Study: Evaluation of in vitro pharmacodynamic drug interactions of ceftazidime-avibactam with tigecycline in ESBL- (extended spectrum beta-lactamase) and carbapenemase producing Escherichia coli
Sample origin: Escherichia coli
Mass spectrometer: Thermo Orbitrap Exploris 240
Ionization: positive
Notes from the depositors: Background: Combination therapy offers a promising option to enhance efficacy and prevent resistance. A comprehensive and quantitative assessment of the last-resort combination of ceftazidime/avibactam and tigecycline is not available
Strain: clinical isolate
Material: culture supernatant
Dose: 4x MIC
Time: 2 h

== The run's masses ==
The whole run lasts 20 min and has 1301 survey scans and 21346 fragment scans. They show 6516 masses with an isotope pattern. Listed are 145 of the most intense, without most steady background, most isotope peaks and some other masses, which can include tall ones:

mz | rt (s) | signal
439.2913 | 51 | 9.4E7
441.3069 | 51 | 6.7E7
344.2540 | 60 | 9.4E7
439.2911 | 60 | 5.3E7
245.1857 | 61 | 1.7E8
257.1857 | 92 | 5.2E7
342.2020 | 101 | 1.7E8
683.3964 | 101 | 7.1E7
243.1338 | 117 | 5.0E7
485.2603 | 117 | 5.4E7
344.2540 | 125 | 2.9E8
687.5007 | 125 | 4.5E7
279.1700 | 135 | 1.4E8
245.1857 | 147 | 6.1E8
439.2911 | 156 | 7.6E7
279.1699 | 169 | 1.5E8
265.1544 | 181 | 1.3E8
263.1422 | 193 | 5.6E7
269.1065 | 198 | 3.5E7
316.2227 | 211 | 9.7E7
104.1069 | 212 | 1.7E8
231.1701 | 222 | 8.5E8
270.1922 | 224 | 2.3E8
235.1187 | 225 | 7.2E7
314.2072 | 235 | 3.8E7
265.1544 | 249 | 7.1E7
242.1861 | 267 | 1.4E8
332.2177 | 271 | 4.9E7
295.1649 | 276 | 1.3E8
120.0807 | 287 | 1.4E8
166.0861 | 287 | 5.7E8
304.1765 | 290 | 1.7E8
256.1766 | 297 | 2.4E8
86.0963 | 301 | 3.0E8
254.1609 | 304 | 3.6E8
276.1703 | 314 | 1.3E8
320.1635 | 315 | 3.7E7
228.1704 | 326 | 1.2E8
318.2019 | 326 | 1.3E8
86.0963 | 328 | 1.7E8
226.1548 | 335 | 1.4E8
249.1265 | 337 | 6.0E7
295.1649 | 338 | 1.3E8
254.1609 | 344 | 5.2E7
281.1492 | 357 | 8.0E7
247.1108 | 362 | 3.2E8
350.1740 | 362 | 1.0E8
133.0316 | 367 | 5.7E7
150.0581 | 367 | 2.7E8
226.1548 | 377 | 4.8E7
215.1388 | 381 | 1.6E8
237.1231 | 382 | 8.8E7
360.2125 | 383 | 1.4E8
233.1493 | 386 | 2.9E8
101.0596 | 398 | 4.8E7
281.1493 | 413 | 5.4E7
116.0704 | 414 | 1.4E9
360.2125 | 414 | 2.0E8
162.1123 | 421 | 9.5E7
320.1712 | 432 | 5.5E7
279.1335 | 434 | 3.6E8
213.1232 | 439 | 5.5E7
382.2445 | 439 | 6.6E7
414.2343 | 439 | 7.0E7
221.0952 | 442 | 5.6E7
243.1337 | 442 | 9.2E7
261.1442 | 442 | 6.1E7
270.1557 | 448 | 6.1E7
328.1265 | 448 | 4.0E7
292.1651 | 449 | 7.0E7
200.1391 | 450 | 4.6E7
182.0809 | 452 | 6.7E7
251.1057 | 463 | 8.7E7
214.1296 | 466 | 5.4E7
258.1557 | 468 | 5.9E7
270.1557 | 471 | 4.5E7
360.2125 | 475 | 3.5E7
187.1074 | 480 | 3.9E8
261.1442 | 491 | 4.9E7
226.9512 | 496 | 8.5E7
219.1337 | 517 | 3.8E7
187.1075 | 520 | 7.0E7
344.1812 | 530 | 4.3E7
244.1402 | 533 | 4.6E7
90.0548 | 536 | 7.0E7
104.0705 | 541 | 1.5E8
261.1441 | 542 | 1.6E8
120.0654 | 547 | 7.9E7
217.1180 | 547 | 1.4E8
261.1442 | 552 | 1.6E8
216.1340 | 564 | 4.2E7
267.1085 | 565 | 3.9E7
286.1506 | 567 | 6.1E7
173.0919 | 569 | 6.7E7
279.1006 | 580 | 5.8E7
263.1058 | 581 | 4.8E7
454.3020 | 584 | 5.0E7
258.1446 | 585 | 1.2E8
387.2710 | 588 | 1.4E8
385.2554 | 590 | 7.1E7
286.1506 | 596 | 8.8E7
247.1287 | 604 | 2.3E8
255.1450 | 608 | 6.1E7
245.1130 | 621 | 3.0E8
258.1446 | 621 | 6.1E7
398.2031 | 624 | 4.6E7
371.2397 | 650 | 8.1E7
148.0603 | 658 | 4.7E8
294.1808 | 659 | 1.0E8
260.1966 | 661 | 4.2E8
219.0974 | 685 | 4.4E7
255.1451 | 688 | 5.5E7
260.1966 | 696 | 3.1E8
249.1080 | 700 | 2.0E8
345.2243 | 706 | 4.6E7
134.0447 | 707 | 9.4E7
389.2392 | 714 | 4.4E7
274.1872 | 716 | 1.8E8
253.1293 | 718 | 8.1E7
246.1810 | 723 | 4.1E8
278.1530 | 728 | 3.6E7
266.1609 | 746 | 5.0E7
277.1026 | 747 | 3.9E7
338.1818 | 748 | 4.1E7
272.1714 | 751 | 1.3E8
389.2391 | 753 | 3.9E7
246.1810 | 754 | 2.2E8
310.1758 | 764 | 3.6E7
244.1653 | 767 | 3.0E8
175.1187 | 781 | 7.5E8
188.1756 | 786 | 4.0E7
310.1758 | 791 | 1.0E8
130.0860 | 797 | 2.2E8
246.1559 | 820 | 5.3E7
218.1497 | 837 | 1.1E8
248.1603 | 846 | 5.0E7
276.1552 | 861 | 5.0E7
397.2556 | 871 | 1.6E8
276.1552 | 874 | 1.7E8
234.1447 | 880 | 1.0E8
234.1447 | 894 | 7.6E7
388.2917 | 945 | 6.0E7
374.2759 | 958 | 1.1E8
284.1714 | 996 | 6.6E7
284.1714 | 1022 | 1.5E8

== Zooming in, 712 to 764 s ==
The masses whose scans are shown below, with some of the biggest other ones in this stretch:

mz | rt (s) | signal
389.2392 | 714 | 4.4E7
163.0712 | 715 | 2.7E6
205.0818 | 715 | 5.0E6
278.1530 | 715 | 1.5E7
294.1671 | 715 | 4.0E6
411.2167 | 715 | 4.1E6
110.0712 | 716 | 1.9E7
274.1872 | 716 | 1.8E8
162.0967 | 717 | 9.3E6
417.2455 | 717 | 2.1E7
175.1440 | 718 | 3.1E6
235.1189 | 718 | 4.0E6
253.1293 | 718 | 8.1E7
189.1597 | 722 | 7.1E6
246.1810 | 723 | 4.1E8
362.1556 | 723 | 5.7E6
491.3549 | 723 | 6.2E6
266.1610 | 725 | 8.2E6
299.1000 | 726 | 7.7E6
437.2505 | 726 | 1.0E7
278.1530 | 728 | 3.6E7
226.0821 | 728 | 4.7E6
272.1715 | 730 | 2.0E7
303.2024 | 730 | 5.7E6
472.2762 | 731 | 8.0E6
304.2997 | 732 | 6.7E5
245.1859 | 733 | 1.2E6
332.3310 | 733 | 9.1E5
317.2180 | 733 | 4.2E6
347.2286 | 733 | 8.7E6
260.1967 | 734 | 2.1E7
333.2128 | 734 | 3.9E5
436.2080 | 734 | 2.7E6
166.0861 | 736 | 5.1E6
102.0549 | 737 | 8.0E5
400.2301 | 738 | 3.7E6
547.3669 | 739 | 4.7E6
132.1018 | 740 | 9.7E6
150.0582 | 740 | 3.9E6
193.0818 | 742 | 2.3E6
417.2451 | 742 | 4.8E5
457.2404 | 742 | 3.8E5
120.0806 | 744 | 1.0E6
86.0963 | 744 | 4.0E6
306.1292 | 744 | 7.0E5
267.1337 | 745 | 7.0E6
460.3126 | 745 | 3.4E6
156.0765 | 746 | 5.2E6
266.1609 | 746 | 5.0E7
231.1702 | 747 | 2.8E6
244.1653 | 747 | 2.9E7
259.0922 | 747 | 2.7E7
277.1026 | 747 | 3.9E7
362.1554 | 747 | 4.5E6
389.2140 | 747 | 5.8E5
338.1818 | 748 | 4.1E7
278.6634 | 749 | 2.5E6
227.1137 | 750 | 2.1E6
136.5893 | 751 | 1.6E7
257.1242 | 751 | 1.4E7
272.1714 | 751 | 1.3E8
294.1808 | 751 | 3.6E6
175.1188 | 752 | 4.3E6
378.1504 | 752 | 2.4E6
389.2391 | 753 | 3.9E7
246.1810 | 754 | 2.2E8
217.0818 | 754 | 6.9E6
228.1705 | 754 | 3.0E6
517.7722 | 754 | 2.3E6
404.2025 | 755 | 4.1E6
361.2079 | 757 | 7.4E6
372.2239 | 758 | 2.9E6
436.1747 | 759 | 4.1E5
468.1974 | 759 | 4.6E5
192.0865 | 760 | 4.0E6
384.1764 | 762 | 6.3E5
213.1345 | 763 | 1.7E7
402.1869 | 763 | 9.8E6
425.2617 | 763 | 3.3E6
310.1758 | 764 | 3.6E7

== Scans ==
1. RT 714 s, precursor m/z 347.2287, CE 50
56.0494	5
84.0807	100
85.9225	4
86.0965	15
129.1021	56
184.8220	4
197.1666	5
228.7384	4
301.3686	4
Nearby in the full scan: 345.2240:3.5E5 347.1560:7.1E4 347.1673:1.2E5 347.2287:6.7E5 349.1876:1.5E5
[M+H]+ of C15H30N4O5; a weak lead is Lys-Leu-Ser, CC(C)CC(NC(=O)C(N)CCCCN)C(=O)NC(CO)C(=O)O or something close to it. Confidence 0.51. Class: Polypeptides.
Peak formulas, by exact mass: m/z 56.0494 C3H6N+; m/z 84.0807 C5H10N+; m/z 86.0965 C5H12N+; m/z 129.1021 C6H13N2O+
Structure candidates for C15H30N4O5 [M+H]+, most likely first: Lys-Leu-Ser, CC(C)CC(NC(=O)C(N)CCCCN)C(=O)NC(CO)C(=O)O 0.21; Lys-Ile-Ser, CCC(C)C(NC(=O)C(N)CCCCN)C(=O)NC(CO)C(=O)O 0.05; other 0.74

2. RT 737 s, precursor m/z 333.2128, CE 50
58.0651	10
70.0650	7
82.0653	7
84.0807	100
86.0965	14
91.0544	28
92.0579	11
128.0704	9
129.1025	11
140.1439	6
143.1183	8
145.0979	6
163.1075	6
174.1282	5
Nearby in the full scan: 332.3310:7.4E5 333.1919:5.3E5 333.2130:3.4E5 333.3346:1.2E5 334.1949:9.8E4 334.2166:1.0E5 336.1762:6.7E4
Composition C14H29N4O5+; not identified further. Another ion of the same compound would help confirm this. Confidence 0.91.
Peak formulas, by exact mass: m/z 58.0651 C3H8N+; m/z 70.0650 C4H8N+; m/z 82.0653 C5H8N+; m/z 84.0807 C5H10N+; m/z 86.0965 C5H12N+; m/z 91.0544 C7H7+; m/z 128.0704 C6H10NO2+; m/z 129.1025 C6H13N2O+; m/z 140.1439 C9H18N+; m/z 143.1183 C7H15N2O+; m/z 145.0979 C6H13N2O2+; m/z 163.1075 C6H15N2O3+; m/z 174.1282 C12H16N+

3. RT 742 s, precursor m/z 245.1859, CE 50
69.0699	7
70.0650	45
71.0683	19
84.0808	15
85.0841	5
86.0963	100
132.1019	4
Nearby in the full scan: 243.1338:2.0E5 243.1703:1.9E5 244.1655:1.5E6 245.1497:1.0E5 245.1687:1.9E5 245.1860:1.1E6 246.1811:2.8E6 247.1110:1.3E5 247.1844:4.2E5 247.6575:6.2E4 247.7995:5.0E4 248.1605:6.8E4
Ion C12H25N2O3+, likely [M+H]+ of C12H24N2O3; structure open. Confidence 0.95. Class: Carboxylic acids and derivatives.
Peak formulas, by exact mass: m/z 69.0699 C5H9+; m/z 70.0650 C4H8N+; m/z 84.0808 C5H10N+; m/z 86.0963 C5H12N+; m/z 132.1019 C6H14NO2+

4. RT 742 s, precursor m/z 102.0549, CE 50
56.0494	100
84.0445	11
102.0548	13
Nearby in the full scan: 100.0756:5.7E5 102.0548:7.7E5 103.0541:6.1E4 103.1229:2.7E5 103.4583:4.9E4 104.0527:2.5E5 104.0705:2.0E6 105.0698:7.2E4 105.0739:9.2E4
Composition C4H8NO2+; not identified further. May be an in-source fragment. Confidence 1.00.
Peak formulas, by exact mass: m/z 56.0494 C3H6N+ (CH2O2 lost); m/z 84.0445 C4H6NO+ (H2O lost); m/z 102.0548 C4H8NO2+ precursor

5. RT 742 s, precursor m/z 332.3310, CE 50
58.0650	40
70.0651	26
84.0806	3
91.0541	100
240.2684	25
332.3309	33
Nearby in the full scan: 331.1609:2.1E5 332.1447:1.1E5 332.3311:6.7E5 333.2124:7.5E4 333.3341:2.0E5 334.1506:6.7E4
Composition C23H42N+; not identified further. Confidence 1.00. Class: Benzene and substituted derivatives.
Peak formulas, by exact mass: m/z 58.0650 C3H8N+; m/z 70.0651 C4H8N+; m/z 91.0541 C7H7+; m/z 240.2684 C16H34N+ (C7H8 lost); m/z 332.3309 C23H42N+ precursor

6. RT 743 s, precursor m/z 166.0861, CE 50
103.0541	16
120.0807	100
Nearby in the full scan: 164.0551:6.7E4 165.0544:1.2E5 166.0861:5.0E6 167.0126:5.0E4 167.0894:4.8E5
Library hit: Phenylalanine; C9H11NO2; [M+H]+; NC(Cc1ccccc1)C(=O)O. Belongs to Carboxylic acids and derivatives.
Peak formulas, by exact mass: m/z 103.0541 C8H7+ (CH5NO2 lost); m/z 120.0807 C8H10N+ (CH2O2 lost)

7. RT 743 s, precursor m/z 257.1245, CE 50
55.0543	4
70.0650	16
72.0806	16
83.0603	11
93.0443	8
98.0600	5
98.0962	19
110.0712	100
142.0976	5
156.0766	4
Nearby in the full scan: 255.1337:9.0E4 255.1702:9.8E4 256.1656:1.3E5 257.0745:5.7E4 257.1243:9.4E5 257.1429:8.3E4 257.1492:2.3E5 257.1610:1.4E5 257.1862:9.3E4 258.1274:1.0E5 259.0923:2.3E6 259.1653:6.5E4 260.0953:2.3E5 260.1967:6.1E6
Ion C10H17N4O4+, likely [M+H]+ of C10H16N4O4; structure open. Confidence 0.98. Class: Carboxylic acids and derivatives.
Peak formulas, by exact mass: m/z 70.0650 C4H8N+; m/z 72.0806 C4H10N+; m/z 83.0603 C4H7N2+; m/z 93.0443 C5H5N2+; m/z 98.0600 C5H8NO+; m/z 98.0962 C6H12N+; m/z 110.0712 C5H8N3+; m/z 142.0976 C6H12N3O+; m/z 156.0766 C6H10N3O2+
Structure candidates for C10H16N4O4 [M+H]+, most likely first: Histidylthreonine, CC(O)C(NC(=O)C(N)Cc1c[nH]cn1)C(=O)O 0.42; Thr-His, CC(O)C(N)C(=O)NC(Cc1cnc[nH]1)C(=O)O 0.07; other 0.51

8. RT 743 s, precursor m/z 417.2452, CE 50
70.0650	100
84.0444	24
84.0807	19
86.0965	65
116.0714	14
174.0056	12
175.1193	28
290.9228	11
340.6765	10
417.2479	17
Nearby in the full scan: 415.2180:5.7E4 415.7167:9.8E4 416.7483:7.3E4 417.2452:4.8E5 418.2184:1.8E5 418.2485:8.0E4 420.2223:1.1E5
Ion C17H33N6O6+, likely [M+H]+ of C17H32N6O6; structure open. Confidence 0.92.
Peak formulas, by exact mass: m/z 70.0650 C4H8N+; m/z 84.0444 C4H6NO+; m/z 84.0807 C5H10N+; m/z 86.0965 C5H12N+; m/z 116.0714 C5H10NO2+; m/z 175.1193 C6H15N4O2+; m/z 417.2479 C17H33N6O6+ precursor

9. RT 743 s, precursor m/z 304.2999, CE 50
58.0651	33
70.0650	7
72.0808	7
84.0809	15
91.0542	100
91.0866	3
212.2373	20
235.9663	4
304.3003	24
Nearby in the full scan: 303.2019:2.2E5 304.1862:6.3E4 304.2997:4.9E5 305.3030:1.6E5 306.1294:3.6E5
Benzododecinium, CCCCCCCCCCCC[N+](C)(C)Cc1ccccc1 or a close isomer (C21H38N, [M]+). Confidence 0.95. Class: Benzene and substituted derivatives.
Peak formulas, by exact mass: m/z 58.0651 C3H8N+; m/z 70.0650 C4H8N+; m/z 72.0808 C4H10N+; m/z 84.0809 C5H10N+; m/z 91.0542 C7H7+; m/z 212.2373 C14H30N+ (C7H8 lost); m/z 304.3003 C21H38N+ precursor

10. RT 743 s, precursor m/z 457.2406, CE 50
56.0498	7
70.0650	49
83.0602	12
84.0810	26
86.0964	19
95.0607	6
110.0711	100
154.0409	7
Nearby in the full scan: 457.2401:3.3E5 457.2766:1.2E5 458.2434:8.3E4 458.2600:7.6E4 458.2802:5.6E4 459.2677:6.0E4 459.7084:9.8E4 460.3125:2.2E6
Ion C19H33N6O7+, likely [M+H]+ of C19H32N6O7; structure open. Confidence 0.90. Class: Polypeptides.
Peak formulas, by exact mass: m/z 56.0498 C3H6N+; m/z 70.0650 C4H8N+; m/z 83.0602 C4H7N2+; m/z 84.0810 C5H10N+; m/z 86.0964 C5H12N+; m/z 95.0607 C5H7N2+; m/z 110.0711 C5H8N3+
Structure candidates for C19H32N6O7 [M+H]+, most likely first: CCC(C)C(NC(=O)C(N)CO)C(=O)NC(Cc1cnc[nH]1)C(=O)NC(C(=O)O)C(C)O (in silico) 0.08; CC(C)CC(NC(=O)C(N)CO)C(=O)NC(Cc1cnc[nH]1)C(=O)NC(C(=O)O)C(C)O (in silico) 0.03; other 0.89

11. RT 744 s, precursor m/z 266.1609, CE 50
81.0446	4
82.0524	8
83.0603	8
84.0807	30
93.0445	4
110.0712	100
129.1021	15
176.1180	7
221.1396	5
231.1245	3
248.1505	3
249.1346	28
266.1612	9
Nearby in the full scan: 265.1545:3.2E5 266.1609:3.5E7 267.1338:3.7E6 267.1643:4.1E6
Composition C12H20N5O2+; not identified further. Confidence 0.95. Class: Carboxylic acids and derivatives.
Peak formulas, by exact mass: m/z 83.0603 C4H7N2+; m/z 84.0807 C5H10N+; m/z 93.0445 C5H5N2+; m/z 110.0712 C5H8N3+; m/z 129.1021 C6H13N2O+; m/z 176.1180 C10H14N3+ (C2H6N2O2 lost); m/z 249.1346 C12H17N4O2+ (NH3 lost); m/z 266.1612 C12H20N5O2+ precursor

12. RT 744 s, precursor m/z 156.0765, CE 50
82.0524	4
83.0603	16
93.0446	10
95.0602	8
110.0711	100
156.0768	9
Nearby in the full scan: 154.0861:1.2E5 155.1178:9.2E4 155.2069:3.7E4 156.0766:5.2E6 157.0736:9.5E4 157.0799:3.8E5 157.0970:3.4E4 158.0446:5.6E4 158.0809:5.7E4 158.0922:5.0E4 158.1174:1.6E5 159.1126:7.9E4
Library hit: histidine; C6H9N3O2; [M+H]+; C(=O)(O)C(N)Cc1cnc[nH]1. (Organic acids and derivatives > Carboxylic acids and derivatives).
Peak formulas, by exact mass: m/z 83.0603 C4H7N2+ (piece *Cc1cnc[nH]1); m/z 93.0446 C5H5N2+ (CH5NO2 lost); m/z 95.0602 C5H7N2+ (CH3NO2 lost); m/z 110.0711 C5H8N3+ histidine immonium; m/z 156.0768 C6H10N3O2+ precursor

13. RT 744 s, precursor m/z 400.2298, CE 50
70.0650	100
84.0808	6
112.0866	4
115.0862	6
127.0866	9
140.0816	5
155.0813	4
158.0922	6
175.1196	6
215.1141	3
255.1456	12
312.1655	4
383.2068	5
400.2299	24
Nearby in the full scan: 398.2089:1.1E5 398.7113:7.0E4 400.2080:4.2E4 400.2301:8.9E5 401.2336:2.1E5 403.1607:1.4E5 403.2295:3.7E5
Ion C16H30N7O5+, likely [M+H]+ of C16H29N7O5; structure open. Confidence 0.99. Class: Polypeptides.
Peak formulas, by exact mass: m/z 70.0650 C4H8N+; m/z 84.0808 C5H10N+; m/z 112.0866 C5H10N3+; m/z 115.0862 C5H11N2O+; m/z 127.0866 C6H11N2O+; m/z 140.0816 C6H10N3O+; m/z 158.0922 C6H12N3O2+; m/z 175.1196 C6H15N4O2+; m/z 255.1456 C11H19N4O3+; m/z 400.2299 C16H30N7O5+ precursor

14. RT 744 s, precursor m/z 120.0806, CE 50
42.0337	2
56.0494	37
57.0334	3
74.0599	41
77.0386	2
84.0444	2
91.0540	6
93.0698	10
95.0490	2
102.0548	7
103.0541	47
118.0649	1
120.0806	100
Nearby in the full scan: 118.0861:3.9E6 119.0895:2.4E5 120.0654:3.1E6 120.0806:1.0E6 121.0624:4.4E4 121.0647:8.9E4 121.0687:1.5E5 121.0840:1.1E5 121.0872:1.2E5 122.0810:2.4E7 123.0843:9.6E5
Composition C8H10N+; not identified further. May be an in-source fragment. Confidence 1.00.
Peak formulas, by exact mass: m/z 56.0494 C3H6N+ (C5H4 lost); m/z 77.0386 C6H5+ (C2H5N lost); m/z 91.0540 C7H7+ (CH3N lost); m/z 93.0698 C7H9+ (HCN lost); m/z 103.0541 C8H7+ (NH3 lost); m/z 120.0806 C8H10N+ precursor

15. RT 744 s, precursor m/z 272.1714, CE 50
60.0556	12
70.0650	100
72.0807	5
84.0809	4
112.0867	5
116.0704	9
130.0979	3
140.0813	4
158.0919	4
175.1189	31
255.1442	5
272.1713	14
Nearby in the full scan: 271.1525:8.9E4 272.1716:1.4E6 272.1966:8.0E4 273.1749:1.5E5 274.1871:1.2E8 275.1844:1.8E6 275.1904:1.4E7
Ion C11H22N5O3+, likely [M+H]+ of C11H21N5O3; structure open. Confidence 0.98. Class: Carboxylic acids and derivatives.
Peak formulas, by exact mass: m/z 70.0650 C4H8N+; m/z 72.0807 C4H10N+; m/z 112.0867 C5H10N3+; m/z 116.0704 C5H10NO2+; m/z 140.0813 C6H10N3O+; m/z 158.0919 C6H12N3O2+; m/z 175.1189 C6H15N4O2+ (C5H7NO lost); m/z 255.1442 C11H19N4O3+ (NH3 lost); m/z 272.1713 C11H22N5O3+ precursor
Structure candidates for C11H21N5O3 [M+H]+, most likely first: NC(N)=NCCCC(N)C(=O)N1CCCC1C(=O)O 0.40; Prolylarginine, N=C(N)NCCCC(NC(=O)C1CCCN1)C(=O)O 0.07; other 0.53

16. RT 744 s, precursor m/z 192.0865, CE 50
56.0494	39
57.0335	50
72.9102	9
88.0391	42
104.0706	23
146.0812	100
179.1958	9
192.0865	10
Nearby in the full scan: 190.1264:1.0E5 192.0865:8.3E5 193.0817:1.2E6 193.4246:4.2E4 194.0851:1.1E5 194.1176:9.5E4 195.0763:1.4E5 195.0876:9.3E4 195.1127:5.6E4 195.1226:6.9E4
Ion C7H14NO5+, likely [M+H]+ of C7H13NO5; structure open. Confidence 0.97. Class: Carboxylic acids and derivatives.
Peak formulas, by exact mass: m/z 56.0494 C3H6N+; m/z 57.0335 C3H5O+; m/z 88.0391 C3H6NO2+; m/z 104.0706 C4H10NO2+ (C3H4O3 lost); m/z 146.0812 C6H12NO3+ (CH2O2 lost); m/z 192.0865 C7H14NO5+ precursor
Structure candidates for C7H13NO5 [M+H]+, most likely first: CC1(C(=O)O)NC(CO)(CO)CO1 0.34; other 0.66

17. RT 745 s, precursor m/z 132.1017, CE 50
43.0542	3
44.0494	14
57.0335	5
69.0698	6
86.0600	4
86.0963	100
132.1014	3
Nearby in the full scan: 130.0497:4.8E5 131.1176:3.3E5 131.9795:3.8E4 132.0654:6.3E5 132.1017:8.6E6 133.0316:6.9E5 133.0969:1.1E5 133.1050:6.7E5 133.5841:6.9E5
C6H13NO2, [M+H]+: Leucine or an isomer (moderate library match). CC(C)CC(N)C(=O)O Could also be Norleucine (CCCCC(N)C(=O)O). Compound class: Organic acids and derivatives > Carboxylic acids and derivatives.
Peak formulas, by exact mass: m/z 43.0542 C3H7+ (C3H7NO2 lost); m/z 44.0494 C2H6N+ (C4H8O2 lost); m/z 69.0698 C5H9+ (CH5NO2 lost); m/z 86.0963 C5H12N+ (CH2O2 lost); m/z 132.1014 C6H14NO2+ precursor

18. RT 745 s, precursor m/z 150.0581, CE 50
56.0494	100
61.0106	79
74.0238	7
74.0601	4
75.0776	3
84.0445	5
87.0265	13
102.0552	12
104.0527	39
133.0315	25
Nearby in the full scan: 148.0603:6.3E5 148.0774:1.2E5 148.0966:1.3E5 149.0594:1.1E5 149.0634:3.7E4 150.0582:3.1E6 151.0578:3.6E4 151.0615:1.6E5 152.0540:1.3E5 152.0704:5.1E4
C5H11NO2S, seen as [M+H]+. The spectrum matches Methionine, CSCCC(N)C(=O)O (MSI level 2). Belongs to Organic acids and derivatives > Carboxylic acids and derivatives.
Peak formulas, by exact mass: m/z 56.0494 C3H6N+ (C2H6O2S lost); m/z 61.0106 C2H5S+ (C3H7NO2 lost); m/z 74.0238 C2H4NO2+ (C3H8S lost); m/z 74.0601 C3H8NO+ (C2H4OS lost); m/z 84.0445 C4H6NO+; m/z 87.0265 C4H7S+ (CH5NO2 lost); m/z 102.0552 C4H8NO2+ (CH4S lost); m/z 104.0527 C4H10NS+ (CH2O2 lost); m/z 133.0315 C5H9O2S+ (NH3 lost)

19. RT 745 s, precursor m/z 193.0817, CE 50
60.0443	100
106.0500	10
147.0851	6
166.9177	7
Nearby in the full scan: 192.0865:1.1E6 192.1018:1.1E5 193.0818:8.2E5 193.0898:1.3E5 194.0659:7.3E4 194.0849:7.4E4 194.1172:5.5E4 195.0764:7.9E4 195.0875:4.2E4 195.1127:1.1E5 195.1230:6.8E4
Composition C6H13N2O5+; not identified further. Confidence 0.99. Class: Carboxylic acids and derivatives.
Peak formulas, by exact mass: m/z 60.0443 C2H6NO+; m/z 106.0500 C3H8NO3+ (C3H5NO2 lost)
Structure candidates for C6H12N2O5 [M+H]+, most likely first: H-ser-ser-oh, NC(CO)C(=O)NC(CO)C(=O)O 0.37; other 0.63

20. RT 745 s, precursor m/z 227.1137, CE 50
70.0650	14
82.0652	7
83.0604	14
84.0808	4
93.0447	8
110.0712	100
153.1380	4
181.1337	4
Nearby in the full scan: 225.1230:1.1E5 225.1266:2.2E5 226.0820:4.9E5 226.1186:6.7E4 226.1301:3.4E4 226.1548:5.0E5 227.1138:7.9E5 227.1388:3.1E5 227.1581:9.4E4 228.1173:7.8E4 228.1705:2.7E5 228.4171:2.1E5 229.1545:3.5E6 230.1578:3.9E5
Ion C9H15N4O3+, likely [M+H]+ of C9H14N4O3; structure open. Confidence 0.99. Class: Carboxylic acids and derivatives.
Peak formulas, by exact mass: m/z 70.0650 C4H8N+; m/z 82.0652 C5H8N+; m/z 83.0604 C4H7N2+; m/z 84.0808 C5H10N+; m/z 93.0447 C5H5N2+; m/z 110.0712 C5H8N3+
Structure candidates for C9H14N4O3 [M+H]+, most likely first: CC(NC(=O)C(N)Cc1cnc[nH]1)C(=O)O 0.12; Alanylhistidine, CC(N)C(=O)NC(Cc1cnc[nH]1)C(=O)O 0.03; other 0.85

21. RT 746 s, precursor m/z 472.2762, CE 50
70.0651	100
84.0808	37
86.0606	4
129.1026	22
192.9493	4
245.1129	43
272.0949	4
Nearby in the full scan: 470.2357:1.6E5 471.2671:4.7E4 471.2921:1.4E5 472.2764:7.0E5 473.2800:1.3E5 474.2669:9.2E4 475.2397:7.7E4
Ion C21H38N5O7+, likely [M+H]+ of C21H37N5O7; structure open. Confidence 1.00.
Peak formulas, by exact mass: m/z 70.0651 C4H8N+; m/z 84.0808 C5H10N+; m/z 86.0606 C4H8NO+; m/z 129.1026 C6H13N2O+; m/z 245.1129 C10H17N2O5+
Structure candidates for C21H37N5O7 [M+H]+, most likely first: CC(C)C(NC(=O)C(N)CCCCN)C(=O)N1CCCC1C(=O)NC(CCC(=O)O)C(=O)O (in silico) 0.20; other 0.80

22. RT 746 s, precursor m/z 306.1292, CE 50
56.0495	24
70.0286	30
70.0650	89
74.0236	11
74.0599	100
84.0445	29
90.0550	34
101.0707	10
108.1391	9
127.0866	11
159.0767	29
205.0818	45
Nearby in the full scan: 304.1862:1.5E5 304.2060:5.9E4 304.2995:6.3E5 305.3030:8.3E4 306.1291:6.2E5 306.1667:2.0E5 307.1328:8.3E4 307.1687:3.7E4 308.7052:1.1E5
Ion C11H20N3O7+, likely [M+H]+ of C11H19N3O7; structure open. Confidence 0.99.
Peak formulas, by exact mass: m/z 56.0495 C3H6N+; m/z 70.0286 C3H4NO+; m/z 70.0650 C4H8N+; m/z 74.0236 C2H4NO2+; m/z 74.0599 C3H8NO+; m/z 84.0445 C4H6NO+; m/z 90.0550 C3H8NO2+; m/z 101.0707 C4H9N2O+; m/z 127.0866 C6H11N2O+; m/z 159.0767 C6H11N2O3+; m/z 205.0818 C7H13N2O5+

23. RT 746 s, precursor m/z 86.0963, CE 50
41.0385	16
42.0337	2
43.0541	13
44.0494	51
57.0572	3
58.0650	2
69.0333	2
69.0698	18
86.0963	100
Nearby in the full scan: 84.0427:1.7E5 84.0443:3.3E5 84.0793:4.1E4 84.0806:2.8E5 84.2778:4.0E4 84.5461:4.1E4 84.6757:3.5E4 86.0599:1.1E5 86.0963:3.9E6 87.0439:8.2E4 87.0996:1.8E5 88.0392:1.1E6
Composition C5H12N+; not identified further. Confidence 1.00.
Peak formulas, by exact mass: m/z 41.0385 C3H5+ (C2H7N lost); m/z 43.0541 C3H7+ (C2H5N lost); m/z 44.0494 C2H6N+ (C3H6 lost); m/z 58.0650 C3H8N+ (C2H4 lost); m/z 69.0698 C5H9+ (NH3 lost); m/z 86.0963 C5H12N+ precursor

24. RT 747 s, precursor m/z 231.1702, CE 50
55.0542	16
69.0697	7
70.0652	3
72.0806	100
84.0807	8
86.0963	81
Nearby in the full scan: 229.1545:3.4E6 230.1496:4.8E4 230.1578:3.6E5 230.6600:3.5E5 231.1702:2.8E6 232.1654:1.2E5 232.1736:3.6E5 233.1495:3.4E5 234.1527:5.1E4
Putatively ValylIsoleucine (C11H22N2O3, [M+H]+): CCC(C)C(NC(=O)C(N)C(C)C)C(=O)O Regioisomers cannot be ruled out by MS2. Class: Organic acids and derivatives > Carboxylic acids and derivatives.
Peak formulas, by exact mass: m/z 55.0542 C4H7+; m/z 70.0652 C4H8N+; m/z 72.0806 C4H10N+; m/z 84.0807 C5H10N+; m/z 86.0963 C5H12N+

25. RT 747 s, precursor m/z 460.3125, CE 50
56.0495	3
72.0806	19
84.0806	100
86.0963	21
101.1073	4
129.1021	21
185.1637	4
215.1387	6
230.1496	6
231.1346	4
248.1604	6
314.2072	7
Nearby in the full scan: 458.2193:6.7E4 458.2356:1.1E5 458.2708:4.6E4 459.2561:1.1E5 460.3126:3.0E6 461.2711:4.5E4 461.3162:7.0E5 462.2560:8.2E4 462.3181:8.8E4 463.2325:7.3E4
Ion C21H42N5O6+, likely [M+H]+ of C21H41N5O6; structure open. Confidence 0.97. Class: Polypeptides.
Peak formulas, by exact mass: m/z 72.0806 C4H10N+; m/z 84.0806 C5H10N+; m/z 86.0963 C5H12N+; m/z 129.1021 C6H13N2O+; m/z 215.1387 C10H19N2O3+; m/z 230.1496 C10H20N3O3+; m/z 248.1604 C10H22N3O4+; m/z 314.2072 C15H28N3O4+

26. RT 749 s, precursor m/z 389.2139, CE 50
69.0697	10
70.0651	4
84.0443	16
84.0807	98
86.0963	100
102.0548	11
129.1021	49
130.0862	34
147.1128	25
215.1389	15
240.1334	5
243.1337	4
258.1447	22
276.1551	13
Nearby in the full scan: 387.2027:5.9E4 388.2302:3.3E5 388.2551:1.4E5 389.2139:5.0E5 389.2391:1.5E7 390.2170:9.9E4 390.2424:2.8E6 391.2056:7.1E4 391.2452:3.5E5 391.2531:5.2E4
Formula candidates: C15H29N6O6+, score 0.73. Top candidate: [M+H]+ of C15H28N6O6. Under C15H29N6O6+: fragments: 276.1551 C11H22N3O5+, 258.1447 C11H20N3O4+, 240.1334 C11H18N3O3+, 215.1389 C10H19N2O3+, 147.1128 C6H15N2O2+, 130.0862 C6H12NO2+, 129.1021 C6H13N2O+, 102.0548 C4H8NO2+, 86.0963 C5H12N+, 84.0807 C5H10N+, 84.0443 C4H6NO+, 69.0697 C5H9+. The spectrum may be mixed.

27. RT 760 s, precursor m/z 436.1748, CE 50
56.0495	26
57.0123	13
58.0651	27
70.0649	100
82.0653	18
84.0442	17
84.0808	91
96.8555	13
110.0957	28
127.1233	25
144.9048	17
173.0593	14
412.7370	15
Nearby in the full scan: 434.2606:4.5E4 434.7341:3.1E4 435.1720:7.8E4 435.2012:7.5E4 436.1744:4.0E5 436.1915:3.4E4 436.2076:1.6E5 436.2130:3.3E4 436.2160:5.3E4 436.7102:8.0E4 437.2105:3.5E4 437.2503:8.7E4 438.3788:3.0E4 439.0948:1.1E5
Formula candidates: C25H26NO6+, score 0.67; C17H30N3O8S+, score 0.32. Top candidate: [M+H]+ of C25H25NO6. Under C25H26NO6+: peaks explained: 173.0593 C11H9O2+, 110.0957 C7H12N+, 84.0808 C5H10N+, 84.0442 C4H6NO+, 82.0653 C5H8N+, 70.0649 C4H8N+, 58.0651 C3H8N+, 56.0495 C3H6N+.

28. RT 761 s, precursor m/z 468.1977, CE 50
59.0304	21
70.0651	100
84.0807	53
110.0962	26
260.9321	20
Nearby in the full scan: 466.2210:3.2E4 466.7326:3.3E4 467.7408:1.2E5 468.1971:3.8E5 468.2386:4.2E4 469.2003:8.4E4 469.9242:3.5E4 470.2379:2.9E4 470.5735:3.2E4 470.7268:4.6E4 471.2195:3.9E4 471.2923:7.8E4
Best ion formula, uncertain: C25H31ClN5S+. Confidence 0.53.
Peak formulas, by exact mass: m/z 70.0651 C4H8N+; m/z 84.0807 C5H10N+; m/z 110.0962 C7H12N+
Structure candidates for C25H32ClN5OS [M+H-H2O]+, most likely first: Imiclopazine, CN1CCN(CCN2CCN(CCCN3c4ccccc4Sc4ccc(Cl)cc43)CC2)C1=O 0.41; other 0.59

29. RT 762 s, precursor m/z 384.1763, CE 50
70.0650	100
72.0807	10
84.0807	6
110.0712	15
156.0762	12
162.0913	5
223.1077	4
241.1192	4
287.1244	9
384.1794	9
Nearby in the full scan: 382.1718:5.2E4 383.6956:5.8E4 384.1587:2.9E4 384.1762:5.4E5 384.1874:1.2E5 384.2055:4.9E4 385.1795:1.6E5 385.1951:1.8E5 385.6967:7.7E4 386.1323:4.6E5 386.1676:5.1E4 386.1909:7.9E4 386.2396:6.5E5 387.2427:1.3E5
Best ion formula, uncertain: C17H26N3O7+. Confidence 0.61.
Peak formulas, by exact mass: m/z 70.0650 C4H8N+; m/z 72.0807 C4H10N+; m/z 84.0807 C5H10N+; m/z 110.0712 C5H8N3+; m/z 156.0762 C6H10N3O2+; m/z 162.0913 C10H12NO+; m/z 287.1244 C12H19N2O6+ (C5H7NO lost); m/z 384.1794 C17H26N3O7+ precursor

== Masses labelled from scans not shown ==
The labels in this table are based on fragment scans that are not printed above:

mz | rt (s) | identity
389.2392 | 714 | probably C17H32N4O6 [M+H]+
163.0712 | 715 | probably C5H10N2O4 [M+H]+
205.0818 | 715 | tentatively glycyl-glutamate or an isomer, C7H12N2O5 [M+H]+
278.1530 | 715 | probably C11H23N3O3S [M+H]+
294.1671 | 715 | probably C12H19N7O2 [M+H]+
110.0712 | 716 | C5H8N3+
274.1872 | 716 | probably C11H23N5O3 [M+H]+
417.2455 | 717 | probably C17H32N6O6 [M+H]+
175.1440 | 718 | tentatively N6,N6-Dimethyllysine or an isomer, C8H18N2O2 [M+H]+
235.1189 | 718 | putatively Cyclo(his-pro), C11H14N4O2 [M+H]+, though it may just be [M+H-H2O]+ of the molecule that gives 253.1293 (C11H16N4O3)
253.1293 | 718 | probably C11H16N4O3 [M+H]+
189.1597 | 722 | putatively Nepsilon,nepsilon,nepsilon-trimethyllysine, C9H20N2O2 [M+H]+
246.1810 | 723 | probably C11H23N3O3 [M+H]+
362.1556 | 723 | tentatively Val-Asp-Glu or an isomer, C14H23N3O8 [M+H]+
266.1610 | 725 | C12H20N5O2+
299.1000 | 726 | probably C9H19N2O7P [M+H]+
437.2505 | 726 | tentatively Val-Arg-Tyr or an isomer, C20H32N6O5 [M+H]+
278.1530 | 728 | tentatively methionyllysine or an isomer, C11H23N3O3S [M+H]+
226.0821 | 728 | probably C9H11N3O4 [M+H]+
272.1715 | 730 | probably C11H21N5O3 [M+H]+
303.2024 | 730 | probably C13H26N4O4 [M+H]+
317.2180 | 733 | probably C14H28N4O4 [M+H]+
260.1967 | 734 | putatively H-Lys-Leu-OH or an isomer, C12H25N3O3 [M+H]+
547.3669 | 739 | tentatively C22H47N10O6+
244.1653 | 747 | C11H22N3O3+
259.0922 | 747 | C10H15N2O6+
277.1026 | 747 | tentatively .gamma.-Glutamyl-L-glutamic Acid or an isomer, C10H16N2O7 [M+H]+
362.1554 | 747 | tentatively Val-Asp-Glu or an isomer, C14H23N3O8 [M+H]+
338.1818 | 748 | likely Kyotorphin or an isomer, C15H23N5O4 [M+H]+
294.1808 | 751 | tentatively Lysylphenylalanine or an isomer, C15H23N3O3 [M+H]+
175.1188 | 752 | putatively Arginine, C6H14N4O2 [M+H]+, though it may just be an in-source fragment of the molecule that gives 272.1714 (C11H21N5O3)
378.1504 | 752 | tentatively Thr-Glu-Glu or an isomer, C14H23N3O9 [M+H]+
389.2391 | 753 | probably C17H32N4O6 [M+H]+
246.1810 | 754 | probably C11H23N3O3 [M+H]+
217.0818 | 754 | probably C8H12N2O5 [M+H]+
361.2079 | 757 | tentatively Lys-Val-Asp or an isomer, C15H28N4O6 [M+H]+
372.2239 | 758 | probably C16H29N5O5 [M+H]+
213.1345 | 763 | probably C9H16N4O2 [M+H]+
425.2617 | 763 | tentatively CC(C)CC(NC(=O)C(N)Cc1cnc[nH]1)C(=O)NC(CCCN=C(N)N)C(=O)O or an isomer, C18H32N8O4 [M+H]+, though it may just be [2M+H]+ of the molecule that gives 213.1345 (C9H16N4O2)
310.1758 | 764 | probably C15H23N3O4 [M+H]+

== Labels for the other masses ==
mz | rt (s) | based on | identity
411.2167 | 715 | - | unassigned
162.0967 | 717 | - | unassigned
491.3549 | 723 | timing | probably [2M+H]+ of the molecule that gives 246.1810 (C11H23N3O3)
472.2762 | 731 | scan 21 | probably C21H37N5O7 [M+H]+
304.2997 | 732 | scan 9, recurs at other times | Benzododecinium or an isomer, C21H38N [M]+, usually a lab contaminant (perhaps background, or a peak's tail)
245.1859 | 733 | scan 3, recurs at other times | probably C12H24N2O3 [M+H]+ (perhaps background, or a peak's tail)
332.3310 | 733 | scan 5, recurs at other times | C23H42N+ (perhaps background, or a peak's tail)
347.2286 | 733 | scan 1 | tentatively Lys-Leu-Ser or an isomer, C15H30N4O5 [M+H]+
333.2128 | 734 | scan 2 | probably C14H29N4O5+
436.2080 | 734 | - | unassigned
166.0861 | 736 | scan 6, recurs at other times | putatively Phenylalanine, C9H11NO2 [M+H]+ (perhaps background, or a peak's tail)
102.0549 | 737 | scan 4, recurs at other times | C4H8NO2+ (perhaps background, or a peak's tail)
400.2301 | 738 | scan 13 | probably C16H29N7O5 [M+H]+
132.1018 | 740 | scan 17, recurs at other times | tentatively Leucine or an isomer, C6H13NO2 [M+H]+ (perhaps background, or a peak's tail)
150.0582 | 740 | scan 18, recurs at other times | putatively Methionine, C5H11NO2S [M+H]+ (perhaps background, or a peak's tail)
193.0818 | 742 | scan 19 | C6H13N2O5+
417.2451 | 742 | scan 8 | probably C17H32N6O6 [M+H]+
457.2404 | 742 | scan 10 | probably C19H32N6O7 [M+H]+
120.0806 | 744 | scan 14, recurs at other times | C8H10N+ (perhaps background, or a peak's tail)
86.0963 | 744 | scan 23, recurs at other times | C5H12N+ (perhaps background, or a peak's tail)
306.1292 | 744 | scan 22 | probably C11H19N3O7 [M+H]+
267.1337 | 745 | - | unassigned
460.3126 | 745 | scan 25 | probably C21H41N5O6 [M+H]+
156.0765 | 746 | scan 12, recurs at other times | putatively histidine, C6H9N3O2 [M+H]+ (perhaps background, or a peak's tail)
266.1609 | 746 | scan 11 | C12H20N5O2+
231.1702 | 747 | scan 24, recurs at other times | putatively ValylIsoleucine or an isomer, C11H22N2O3 [M+H]+ (perhaps background, or a peak's tail)
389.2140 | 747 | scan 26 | unassigned
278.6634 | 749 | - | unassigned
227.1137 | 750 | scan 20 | probably C9H14N4O3 [M+H]+
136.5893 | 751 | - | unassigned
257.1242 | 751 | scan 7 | probably C10H16N4O4 [M+H]+
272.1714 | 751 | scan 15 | probably C11H21N5O3 [M+H]+
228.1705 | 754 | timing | probably [M+H-H2O]+ of the molecule that gives 246.1810 (C11H23N3O3)
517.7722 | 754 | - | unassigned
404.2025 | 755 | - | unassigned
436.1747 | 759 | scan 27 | unassigned
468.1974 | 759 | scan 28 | tentatively C25H31ClN5S+
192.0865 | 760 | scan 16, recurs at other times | probably C7H13NO5 [M+H]+ (perhaps background, or a peak's tail)
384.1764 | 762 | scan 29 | tentatively C17H26N3O7+
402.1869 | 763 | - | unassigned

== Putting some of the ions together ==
- At 723 s, 2 masses probably come from one molecule, C11H23N3O3: 246.1810 [M+H]+ and 491.3549 [2M+H]+.
- At 754 s, 2 masses probably come from one molecule, C11H23N3O3: 246.1810 [M+H]+ and 228.1705 [M+H-H2O]+.